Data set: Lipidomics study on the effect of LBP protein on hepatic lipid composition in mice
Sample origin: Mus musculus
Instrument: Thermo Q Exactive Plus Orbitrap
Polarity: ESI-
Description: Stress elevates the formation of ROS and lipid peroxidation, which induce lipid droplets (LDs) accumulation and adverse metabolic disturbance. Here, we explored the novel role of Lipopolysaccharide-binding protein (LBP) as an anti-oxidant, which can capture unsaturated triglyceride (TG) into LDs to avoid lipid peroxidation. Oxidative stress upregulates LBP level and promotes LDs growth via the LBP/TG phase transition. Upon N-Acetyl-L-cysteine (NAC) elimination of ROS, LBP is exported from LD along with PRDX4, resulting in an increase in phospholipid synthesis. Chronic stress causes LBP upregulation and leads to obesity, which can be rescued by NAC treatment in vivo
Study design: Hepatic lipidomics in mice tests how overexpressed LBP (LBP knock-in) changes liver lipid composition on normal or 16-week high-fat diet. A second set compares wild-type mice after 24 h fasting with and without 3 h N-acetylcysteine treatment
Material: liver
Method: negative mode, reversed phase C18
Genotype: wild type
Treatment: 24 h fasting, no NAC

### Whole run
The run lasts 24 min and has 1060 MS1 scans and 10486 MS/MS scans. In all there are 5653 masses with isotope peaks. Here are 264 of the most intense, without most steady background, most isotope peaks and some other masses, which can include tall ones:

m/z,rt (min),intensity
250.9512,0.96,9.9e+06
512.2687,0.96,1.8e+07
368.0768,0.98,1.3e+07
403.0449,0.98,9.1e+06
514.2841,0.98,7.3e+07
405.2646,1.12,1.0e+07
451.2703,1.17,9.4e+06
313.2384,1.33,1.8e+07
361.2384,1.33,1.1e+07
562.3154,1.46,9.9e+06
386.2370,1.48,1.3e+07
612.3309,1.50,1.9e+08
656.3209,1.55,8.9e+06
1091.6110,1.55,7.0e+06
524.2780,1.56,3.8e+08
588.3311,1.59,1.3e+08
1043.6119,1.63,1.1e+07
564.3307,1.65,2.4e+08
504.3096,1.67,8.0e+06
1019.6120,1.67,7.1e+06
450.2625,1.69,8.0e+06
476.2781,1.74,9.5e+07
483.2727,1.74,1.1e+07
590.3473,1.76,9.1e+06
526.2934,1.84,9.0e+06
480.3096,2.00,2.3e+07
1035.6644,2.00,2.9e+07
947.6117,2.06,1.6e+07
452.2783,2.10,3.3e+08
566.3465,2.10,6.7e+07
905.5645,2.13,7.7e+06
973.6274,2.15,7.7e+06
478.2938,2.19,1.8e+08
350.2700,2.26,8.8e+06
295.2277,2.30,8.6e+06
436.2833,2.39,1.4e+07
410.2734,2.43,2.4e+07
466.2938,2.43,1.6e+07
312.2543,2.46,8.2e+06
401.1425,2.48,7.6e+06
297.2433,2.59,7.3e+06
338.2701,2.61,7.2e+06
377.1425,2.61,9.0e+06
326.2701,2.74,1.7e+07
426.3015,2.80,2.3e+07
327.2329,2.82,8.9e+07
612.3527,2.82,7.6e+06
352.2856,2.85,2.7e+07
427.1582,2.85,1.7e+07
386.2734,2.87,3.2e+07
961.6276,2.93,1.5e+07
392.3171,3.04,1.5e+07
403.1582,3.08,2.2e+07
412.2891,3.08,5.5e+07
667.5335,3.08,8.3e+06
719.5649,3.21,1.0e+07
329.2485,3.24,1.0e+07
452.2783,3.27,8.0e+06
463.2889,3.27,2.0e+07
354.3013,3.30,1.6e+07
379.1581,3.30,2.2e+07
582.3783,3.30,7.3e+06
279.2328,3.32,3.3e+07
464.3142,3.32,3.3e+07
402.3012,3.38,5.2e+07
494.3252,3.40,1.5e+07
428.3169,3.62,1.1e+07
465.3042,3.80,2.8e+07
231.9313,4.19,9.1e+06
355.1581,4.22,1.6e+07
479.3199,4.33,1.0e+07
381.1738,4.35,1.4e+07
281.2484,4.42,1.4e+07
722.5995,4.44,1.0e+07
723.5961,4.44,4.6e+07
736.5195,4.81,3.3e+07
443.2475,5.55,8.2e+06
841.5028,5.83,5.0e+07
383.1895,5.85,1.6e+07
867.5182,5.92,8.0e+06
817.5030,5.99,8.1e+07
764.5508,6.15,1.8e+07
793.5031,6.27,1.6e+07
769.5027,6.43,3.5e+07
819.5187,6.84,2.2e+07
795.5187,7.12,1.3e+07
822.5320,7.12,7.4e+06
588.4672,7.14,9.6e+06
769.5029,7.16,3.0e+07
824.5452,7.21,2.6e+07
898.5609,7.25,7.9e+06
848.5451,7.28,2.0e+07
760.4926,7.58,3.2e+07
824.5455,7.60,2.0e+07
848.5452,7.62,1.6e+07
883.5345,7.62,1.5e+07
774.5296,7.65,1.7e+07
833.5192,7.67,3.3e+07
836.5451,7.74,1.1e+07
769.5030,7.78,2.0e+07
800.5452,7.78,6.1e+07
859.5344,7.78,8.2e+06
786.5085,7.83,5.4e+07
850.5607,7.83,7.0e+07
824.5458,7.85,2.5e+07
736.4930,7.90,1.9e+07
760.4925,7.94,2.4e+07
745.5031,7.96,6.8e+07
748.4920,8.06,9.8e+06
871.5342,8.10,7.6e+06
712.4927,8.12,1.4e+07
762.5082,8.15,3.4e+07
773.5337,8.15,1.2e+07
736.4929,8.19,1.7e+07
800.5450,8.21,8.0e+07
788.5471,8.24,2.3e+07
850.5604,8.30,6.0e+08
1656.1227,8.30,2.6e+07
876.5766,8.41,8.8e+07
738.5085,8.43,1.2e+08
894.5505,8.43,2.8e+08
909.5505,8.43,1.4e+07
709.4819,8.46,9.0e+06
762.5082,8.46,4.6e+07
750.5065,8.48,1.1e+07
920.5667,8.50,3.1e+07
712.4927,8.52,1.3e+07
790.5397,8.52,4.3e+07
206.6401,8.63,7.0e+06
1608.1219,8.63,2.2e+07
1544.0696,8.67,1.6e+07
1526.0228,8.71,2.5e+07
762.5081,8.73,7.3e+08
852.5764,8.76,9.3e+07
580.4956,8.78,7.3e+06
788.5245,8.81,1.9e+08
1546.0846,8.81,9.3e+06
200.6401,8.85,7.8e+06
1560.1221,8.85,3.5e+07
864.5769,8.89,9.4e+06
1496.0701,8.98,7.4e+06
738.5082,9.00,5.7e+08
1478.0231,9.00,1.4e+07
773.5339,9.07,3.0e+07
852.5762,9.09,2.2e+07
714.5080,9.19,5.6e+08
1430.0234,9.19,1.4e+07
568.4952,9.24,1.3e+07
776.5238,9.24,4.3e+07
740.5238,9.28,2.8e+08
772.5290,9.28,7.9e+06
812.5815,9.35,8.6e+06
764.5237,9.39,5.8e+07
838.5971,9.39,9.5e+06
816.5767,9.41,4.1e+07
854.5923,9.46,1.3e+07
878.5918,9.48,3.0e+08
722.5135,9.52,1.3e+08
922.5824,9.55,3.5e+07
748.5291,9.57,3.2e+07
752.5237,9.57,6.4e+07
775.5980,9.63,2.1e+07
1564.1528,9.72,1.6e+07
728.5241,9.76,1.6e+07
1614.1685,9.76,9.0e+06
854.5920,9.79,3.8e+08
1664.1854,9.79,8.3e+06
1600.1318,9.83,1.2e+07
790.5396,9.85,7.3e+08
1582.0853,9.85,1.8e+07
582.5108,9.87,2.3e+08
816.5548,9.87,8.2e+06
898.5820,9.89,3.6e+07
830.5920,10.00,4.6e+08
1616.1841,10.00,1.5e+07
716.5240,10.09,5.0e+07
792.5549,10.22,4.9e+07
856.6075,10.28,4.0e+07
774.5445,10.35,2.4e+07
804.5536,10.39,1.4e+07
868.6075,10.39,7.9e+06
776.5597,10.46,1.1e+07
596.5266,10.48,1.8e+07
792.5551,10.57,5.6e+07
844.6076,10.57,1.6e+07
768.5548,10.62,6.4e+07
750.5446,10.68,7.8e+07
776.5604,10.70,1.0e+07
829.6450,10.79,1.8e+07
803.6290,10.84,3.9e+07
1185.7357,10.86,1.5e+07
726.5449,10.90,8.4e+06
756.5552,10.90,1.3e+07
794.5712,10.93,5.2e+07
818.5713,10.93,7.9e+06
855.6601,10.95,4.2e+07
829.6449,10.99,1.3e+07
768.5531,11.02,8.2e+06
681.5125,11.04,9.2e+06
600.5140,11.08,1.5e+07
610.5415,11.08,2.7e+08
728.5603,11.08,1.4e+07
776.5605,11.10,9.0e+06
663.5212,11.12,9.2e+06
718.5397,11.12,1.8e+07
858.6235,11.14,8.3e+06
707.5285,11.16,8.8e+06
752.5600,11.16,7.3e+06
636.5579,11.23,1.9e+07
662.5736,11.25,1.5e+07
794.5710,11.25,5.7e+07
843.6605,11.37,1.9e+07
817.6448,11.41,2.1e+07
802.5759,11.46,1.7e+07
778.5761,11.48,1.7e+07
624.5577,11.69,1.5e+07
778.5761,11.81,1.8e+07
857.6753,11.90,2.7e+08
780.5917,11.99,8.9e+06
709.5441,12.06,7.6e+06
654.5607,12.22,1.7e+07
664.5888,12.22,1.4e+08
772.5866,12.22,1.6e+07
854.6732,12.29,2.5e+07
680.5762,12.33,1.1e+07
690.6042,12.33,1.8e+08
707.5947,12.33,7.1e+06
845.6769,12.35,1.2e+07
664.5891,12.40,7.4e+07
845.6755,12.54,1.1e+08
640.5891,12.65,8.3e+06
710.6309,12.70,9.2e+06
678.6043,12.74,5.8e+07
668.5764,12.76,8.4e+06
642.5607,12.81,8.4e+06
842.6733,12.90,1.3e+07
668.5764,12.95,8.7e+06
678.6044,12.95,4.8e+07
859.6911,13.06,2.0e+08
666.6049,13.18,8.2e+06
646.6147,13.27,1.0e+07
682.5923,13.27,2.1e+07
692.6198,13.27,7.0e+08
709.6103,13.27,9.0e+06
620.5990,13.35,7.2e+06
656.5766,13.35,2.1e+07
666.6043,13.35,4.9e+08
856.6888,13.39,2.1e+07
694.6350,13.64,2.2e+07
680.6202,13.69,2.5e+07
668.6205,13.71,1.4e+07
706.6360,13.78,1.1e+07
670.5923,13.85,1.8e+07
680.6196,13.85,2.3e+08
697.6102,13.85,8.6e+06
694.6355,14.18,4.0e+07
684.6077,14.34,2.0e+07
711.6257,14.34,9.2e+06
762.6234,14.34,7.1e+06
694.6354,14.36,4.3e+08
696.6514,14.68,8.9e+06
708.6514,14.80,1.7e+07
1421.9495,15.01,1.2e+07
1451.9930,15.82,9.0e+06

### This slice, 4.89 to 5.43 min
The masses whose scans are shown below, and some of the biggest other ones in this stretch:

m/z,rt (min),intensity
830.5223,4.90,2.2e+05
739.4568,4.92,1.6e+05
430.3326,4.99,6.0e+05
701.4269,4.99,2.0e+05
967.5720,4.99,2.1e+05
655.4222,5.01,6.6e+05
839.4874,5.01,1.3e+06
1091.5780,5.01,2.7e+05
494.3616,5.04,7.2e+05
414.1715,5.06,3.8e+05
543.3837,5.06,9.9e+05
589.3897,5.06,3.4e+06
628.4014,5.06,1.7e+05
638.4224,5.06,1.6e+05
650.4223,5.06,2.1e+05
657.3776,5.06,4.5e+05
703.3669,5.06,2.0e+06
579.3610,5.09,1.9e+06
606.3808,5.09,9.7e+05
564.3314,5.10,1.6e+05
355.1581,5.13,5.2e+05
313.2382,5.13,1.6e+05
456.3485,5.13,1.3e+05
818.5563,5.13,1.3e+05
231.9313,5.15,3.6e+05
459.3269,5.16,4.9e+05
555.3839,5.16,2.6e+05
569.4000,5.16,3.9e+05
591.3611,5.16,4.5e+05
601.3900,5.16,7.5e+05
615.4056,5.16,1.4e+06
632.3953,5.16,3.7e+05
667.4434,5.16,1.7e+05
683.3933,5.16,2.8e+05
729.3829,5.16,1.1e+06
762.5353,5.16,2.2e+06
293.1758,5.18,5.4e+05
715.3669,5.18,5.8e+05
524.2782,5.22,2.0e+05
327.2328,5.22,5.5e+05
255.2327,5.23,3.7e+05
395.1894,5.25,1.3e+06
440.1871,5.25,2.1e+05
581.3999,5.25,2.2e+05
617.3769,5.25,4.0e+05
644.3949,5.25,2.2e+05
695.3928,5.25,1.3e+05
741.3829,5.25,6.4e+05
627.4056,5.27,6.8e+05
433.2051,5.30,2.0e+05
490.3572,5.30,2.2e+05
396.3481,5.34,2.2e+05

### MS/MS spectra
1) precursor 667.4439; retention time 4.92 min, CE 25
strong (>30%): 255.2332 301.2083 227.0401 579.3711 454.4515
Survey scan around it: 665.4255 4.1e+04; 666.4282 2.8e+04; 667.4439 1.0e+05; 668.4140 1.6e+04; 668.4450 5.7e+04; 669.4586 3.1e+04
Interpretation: Tentative composition C37H63O10-.
Fragment ions: 255.2332 = C16H31O2-; 227.0401 = C6H11O9-

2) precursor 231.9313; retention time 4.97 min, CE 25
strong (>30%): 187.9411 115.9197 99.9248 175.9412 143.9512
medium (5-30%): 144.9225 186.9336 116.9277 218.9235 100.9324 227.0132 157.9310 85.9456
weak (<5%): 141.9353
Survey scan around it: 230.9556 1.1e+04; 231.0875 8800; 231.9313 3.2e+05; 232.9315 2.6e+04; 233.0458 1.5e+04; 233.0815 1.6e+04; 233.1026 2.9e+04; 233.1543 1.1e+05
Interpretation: Likely inorganic or metal-containing ion.

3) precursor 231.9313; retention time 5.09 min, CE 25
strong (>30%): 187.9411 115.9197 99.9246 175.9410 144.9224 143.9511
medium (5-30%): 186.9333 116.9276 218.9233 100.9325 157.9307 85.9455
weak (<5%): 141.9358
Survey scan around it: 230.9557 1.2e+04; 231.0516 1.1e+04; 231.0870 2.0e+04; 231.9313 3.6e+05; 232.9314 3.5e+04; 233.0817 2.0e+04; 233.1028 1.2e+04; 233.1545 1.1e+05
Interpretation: Likely inorganic or metal-containing ion.

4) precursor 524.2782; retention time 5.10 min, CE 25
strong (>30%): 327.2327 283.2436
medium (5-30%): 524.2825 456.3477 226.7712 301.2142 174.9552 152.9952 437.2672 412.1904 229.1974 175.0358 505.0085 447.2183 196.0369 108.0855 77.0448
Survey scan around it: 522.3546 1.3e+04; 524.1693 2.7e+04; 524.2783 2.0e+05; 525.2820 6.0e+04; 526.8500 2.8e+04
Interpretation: LPE 22:6, C27H44NO7P, [M-H]-; lysophosphatidylethanolamine by its class-specific fragments.
Fragment ions: 524.2825 = C27H43NO7P- (precursor); 327.2327 = C22H31O2-; 283.2436 = C21H31-; 196.0369 = C5H11NO5P-; 152.9952 = C3H6O5P-

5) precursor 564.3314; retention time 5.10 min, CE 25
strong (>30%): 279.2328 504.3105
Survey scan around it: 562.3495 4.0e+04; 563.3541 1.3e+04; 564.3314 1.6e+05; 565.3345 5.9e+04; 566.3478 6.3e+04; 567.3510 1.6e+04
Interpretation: lysophosphatidylcholine; LPC 18:2; C26H50NO7P; [M+HCOO]-.
Fragment ions: 504.3105 = C25H47NO7P- (C2H4O2 lost); 279.2328 = C18H31O2-

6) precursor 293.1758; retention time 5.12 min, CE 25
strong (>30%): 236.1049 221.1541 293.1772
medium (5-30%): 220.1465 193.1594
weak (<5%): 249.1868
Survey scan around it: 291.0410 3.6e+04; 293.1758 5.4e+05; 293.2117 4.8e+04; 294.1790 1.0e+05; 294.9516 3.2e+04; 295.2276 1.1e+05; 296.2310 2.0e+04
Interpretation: The ion is C17H25O4-.
Fragment ions: 293.1772 = C17H25O4- (precursor); 236.1049 = C13H16O4-•; 221.1541 = C14H21O2- (C3H4O2 lost); 220.1465 = C14H20O2-•; 193.1594 = C13H21O-

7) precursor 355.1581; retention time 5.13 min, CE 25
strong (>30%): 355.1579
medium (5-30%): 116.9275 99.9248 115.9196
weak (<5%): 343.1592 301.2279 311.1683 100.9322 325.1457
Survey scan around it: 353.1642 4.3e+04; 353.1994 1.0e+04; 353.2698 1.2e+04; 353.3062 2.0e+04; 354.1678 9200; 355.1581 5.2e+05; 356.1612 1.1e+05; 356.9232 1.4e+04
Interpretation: Probably not a sample metabolite as such: iron adduct ion, FeC17H31O4-.

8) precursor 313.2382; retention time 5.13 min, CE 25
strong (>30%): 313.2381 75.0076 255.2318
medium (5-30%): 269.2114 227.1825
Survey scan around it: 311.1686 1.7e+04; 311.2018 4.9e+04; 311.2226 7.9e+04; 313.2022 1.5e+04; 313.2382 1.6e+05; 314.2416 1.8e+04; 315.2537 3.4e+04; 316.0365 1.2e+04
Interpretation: Likely formula C18H34O4 ([M-H]-, ion C18H33O4-).

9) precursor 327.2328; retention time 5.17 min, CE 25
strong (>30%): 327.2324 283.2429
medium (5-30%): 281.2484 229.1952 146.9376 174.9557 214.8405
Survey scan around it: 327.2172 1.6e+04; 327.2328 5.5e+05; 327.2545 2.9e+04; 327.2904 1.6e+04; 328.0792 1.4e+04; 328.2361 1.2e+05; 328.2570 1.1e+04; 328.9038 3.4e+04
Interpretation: The ion is C22H31O2-. Class: Fatty Acyls. May be an in-source fragment.
Fragment ions: 327.2324 = C22H31O2- (precursor); 283.2429 = C21H31- (CO2 lost); 229.1952 = C17H25- (C5H6O2 lost)

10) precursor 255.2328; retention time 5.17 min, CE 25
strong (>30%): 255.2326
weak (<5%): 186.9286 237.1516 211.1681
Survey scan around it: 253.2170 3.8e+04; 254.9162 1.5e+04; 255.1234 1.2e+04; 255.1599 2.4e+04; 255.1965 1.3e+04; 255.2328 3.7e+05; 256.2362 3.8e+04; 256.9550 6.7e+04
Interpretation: Likely inorganic or metal-containing ion. This scan alone may not settle the call.

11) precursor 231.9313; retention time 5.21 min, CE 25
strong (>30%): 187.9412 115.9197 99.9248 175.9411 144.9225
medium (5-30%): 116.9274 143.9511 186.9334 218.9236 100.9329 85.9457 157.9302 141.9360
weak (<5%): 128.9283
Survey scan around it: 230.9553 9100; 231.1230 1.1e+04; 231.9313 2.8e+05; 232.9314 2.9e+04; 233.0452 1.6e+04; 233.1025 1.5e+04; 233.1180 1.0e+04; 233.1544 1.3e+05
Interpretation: Likely inorganic or metal-containing ion.

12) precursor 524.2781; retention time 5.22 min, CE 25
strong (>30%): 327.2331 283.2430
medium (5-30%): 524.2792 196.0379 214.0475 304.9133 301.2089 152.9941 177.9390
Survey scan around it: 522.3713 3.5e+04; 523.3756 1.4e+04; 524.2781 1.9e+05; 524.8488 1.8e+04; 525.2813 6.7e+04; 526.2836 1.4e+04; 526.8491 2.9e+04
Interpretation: Lipid: LPE 22:6 (C27H44NO7P, [M-H]-).
Fragment ions: 524.2792 = C27H43NO7P- (precursor); 327.2331 = C22H31O2-; 283.2430 = C21H31-; 214.0475 = C5H13NO6P-; 196.0379 = C5H11NO5P-

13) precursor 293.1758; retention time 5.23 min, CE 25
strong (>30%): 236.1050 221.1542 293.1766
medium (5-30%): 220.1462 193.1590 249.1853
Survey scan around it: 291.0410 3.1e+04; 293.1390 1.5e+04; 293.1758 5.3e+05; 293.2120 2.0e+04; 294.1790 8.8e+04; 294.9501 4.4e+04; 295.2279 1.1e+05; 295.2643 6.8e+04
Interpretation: The ion is C17H25O4-.
Fragment ions: 293.1766 = C17H25O4- (precursor); 249.1853 = C16H25O2- (CO2 lost); 236.1050 = C13H16O4-•; 221.1542 = C14H21O2- (C3H4O2 lost); 220.1462 = C14H20O2-•; 193.1590 = C13H21O-

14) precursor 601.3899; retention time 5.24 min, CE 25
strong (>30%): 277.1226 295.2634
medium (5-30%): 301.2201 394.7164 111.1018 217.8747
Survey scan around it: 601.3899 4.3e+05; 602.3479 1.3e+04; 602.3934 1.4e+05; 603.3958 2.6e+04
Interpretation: Candidate ion formulas, none certain: C31H57N2O7S-, score 0.08.

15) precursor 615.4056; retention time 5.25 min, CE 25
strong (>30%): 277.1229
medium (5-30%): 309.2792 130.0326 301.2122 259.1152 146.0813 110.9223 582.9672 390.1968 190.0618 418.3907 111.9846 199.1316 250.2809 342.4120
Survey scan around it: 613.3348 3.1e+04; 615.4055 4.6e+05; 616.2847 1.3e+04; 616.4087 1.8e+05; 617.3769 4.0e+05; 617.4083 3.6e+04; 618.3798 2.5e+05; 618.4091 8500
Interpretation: Tentative composition C32H59N2O7S-.
Fragment ions: 418.3907 = C24H52NO4-; 309.2792 = C20H37O2-; 301.2122 = C15H29N2O4-; 259.1152 = C16H19OS-; 146.0813 = C6H12NO3-; 130.0326 = C5H8NOS-

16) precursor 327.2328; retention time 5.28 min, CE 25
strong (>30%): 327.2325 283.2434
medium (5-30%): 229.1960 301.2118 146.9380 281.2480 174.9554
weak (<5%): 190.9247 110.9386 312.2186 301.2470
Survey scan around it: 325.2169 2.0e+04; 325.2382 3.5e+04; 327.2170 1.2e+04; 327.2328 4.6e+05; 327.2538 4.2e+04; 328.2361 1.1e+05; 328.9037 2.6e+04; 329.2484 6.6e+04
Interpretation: The ion is C22H31O2-. May be an in-source fragment.
Fragment ions: 327.2325 = C22H31O2- (precursor); 283.2434 = C21H31- (CO2 lost); 229.1960 = C17H25- (C5H6O2 lost)

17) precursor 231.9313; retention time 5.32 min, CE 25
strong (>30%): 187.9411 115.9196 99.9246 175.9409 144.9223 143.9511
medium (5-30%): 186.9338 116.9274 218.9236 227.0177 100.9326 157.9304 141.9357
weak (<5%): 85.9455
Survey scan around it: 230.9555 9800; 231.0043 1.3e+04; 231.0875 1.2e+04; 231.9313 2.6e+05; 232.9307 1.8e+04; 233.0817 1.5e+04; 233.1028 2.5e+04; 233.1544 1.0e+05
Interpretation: Likely inorganic or metal-containing ion.

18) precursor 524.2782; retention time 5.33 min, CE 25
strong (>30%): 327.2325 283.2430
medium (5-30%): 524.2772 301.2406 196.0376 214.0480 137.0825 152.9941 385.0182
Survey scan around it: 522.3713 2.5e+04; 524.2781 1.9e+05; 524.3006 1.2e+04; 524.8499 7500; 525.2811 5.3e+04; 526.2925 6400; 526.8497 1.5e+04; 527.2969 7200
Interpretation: Fragments are those of a lysophosphatidylethanolamine. Mass fits LPE 22:6, C27H44NO7P, as [M-H]-.
Fragment ions: 524.2772 = C27H43NO7P- (precursor); 327.2325 = C22H31O2-; 301.2406 = C20H31NO-•; 283.2430 = C21H31-; 214.0480 = C5H13NO6P-; 196.0376 = C5H11NO5P-; 137.0825 = C5H13O4-

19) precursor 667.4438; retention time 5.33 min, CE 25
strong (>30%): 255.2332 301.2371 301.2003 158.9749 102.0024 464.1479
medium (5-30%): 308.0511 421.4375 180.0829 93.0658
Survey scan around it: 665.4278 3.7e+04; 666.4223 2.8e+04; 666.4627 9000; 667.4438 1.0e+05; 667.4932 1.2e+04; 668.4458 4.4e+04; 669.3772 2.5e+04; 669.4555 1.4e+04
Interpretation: Tentative composition C37H63O10-.

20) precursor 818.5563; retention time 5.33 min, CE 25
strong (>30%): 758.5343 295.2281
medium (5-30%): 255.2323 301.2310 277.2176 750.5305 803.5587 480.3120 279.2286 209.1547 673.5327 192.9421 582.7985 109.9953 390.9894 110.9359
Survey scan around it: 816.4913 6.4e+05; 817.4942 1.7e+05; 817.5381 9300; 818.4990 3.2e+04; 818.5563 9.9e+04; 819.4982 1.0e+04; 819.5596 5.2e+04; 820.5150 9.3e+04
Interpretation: A weak lead: PC 34:2;O, C42H80NO9P, [M+HCOO]-.
Fragment ions: 758.5343 = C41H77NO9P- (C2H4O2 lost); 750.5305 = C39H77NO10P- (C4H4O lost); 673.5327 = C42H74O4P-; 295.2281 = C18H31O3-; 277.2176 = C18H29O2-; 255.2323 = C16H31O2-; 209.1547 = C13H21O2-

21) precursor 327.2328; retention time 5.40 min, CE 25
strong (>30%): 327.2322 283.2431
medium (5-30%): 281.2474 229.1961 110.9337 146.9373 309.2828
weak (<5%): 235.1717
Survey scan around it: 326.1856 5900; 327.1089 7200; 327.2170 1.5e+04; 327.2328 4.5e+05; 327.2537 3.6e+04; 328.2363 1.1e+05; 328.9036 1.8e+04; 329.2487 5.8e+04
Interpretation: The ion is C22H31O2-. Class: Fatty Acyls. May be an in-source fragment.
Fragment ions: 327.2322 = C22H31O2- (precursor); 283.2431 = C21H31- (CO2 lost); 229.1961 = C17H25- (C5H6O2 lost)

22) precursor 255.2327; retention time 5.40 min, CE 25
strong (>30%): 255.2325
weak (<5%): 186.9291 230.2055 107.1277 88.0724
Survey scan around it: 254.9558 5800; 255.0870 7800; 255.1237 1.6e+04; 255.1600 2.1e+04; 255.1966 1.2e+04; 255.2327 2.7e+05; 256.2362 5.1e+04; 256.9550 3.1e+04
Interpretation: Tentative composition C16H31O2-. May be an in-source fragment.

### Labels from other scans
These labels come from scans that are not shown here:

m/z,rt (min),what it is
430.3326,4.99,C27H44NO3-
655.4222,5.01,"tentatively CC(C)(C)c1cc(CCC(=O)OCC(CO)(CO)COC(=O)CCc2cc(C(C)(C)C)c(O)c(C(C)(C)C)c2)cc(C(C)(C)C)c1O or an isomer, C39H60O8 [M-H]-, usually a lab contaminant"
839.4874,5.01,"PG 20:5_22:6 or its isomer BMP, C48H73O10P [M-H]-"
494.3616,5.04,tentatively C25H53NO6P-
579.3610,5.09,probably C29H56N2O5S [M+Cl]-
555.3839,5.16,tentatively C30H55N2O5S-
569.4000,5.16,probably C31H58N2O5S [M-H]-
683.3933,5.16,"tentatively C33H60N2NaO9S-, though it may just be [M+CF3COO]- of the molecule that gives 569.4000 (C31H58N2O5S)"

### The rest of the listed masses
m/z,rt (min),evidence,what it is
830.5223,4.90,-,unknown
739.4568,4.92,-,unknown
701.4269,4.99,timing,"probably [M+HCOO]- of the molecule that gives 655.4222 (C39H60O8), usually a lab contaminant"
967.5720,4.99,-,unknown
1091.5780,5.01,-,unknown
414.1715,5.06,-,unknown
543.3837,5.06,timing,probably [M-H]- of the molecule that gives 579.3610 (C29H56N2O5S)
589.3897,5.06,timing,probably [M+HCOO]- of the molecule that gives 579.3610 (C29H56N2O5S)
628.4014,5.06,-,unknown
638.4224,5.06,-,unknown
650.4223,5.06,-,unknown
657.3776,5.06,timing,probably [M+CF3COO]- of the molecule that gives 579.3610 (C29H56N2O5S)
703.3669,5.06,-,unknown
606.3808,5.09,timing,probably [M+NO3]- of the molecule that gives 579.3610 (C29H56N2O5S)
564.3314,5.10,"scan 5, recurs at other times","LPC 18:2, C26H50NO7P [M+HCOO]- (perhaps background, or a peak's tail)"
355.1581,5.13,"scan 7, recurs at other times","probably an iron adduct ion (perhaps background, or a peak's tail)"
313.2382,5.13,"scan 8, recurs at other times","probably C18H34O4 [M-H]- (perhaps background, or a peak's tail)"
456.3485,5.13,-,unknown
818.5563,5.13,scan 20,"tentatively PC 34:2;O, C42H80NO9P [M+HCOO]-"
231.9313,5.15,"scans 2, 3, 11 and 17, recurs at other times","probably an inorganic or metal-containing ion (perhaps background, or a peak's tail)"
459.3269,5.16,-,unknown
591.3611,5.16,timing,probably [M+Cl]- of the molecule that gives 555.3839 (tentatively C30H56N2O5S)
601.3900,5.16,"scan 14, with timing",probably [M+HCOO]- of the molecule that gives 555.3839 (tentatively C30H56N2O5S)
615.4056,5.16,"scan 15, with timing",probably [M+HCOO]- of the molecule that gives 569.4000 (C31H58N2O5S)
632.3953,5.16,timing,probably [M+NO3]- of the molecule that gives 569.4000 (C31H58N2O5S)
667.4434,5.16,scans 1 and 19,tentatively C37H63O10-
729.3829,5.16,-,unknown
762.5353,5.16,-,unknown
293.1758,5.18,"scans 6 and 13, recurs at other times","C17H25O4- (perhaps background, or a peak's tail)"
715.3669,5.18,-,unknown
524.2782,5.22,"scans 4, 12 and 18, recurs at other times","LPE 22:6, C27H44NO7P [M-H]- (perhaps background, or a peak's tail)"
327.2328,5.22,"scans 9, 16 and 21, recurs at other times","C22H31O2- (perhaps background, or a peak's tail)"
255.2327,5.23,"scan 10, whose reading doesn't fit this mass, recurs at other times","unknown (perhaps background, or a peak's tail)"
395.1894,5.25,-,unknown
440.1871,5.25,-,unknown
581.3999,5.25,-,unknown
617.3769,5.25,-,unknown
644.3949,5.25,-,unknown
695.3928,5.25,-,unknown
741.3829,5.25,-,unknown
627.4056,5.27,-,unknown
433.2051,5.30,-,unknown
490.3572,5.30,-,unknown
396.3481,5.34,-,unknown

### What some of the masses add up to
- At 5.01 min, 2 masses probably come from one molecule, tentatively CC(C)(C)c1cc(CCC(=O)OCC(CO)(CO)COC(=O)CCc2cc(C(C)(C)C)c(O)c(C(C)(C)C)c2)cc(C(C)(C)C)c1O or an isomer (C39H60O8), usually a lab contaminant: 655.4222 [M-H]- and 701.4269 [M+HCOO]-.
- At 5.09 min, 5 masses probably come from one molecule, C29H56N2O5S: 579.3610 [M+Cl]-, 543.3837 [M-H]-, 589.3897 [M+HCOO]-, 606.3808 [M+NO3]- and 657.3776 [M+CF3COO]-.
- At 5.16 min, 3 masses probably come from one molecule, C31H58N2O5S: 569.4000 [M-H]-, 615.4056 [M+HCOO]- and 632.3953 [M+NO3]-.
- At 5.16 min, 3 masses probably come from one molecule, C30H56N2O5S: 555.3839 [M-H]-, 601.3900 [M+HCOO]- and 591.3611 [M+Cl]-.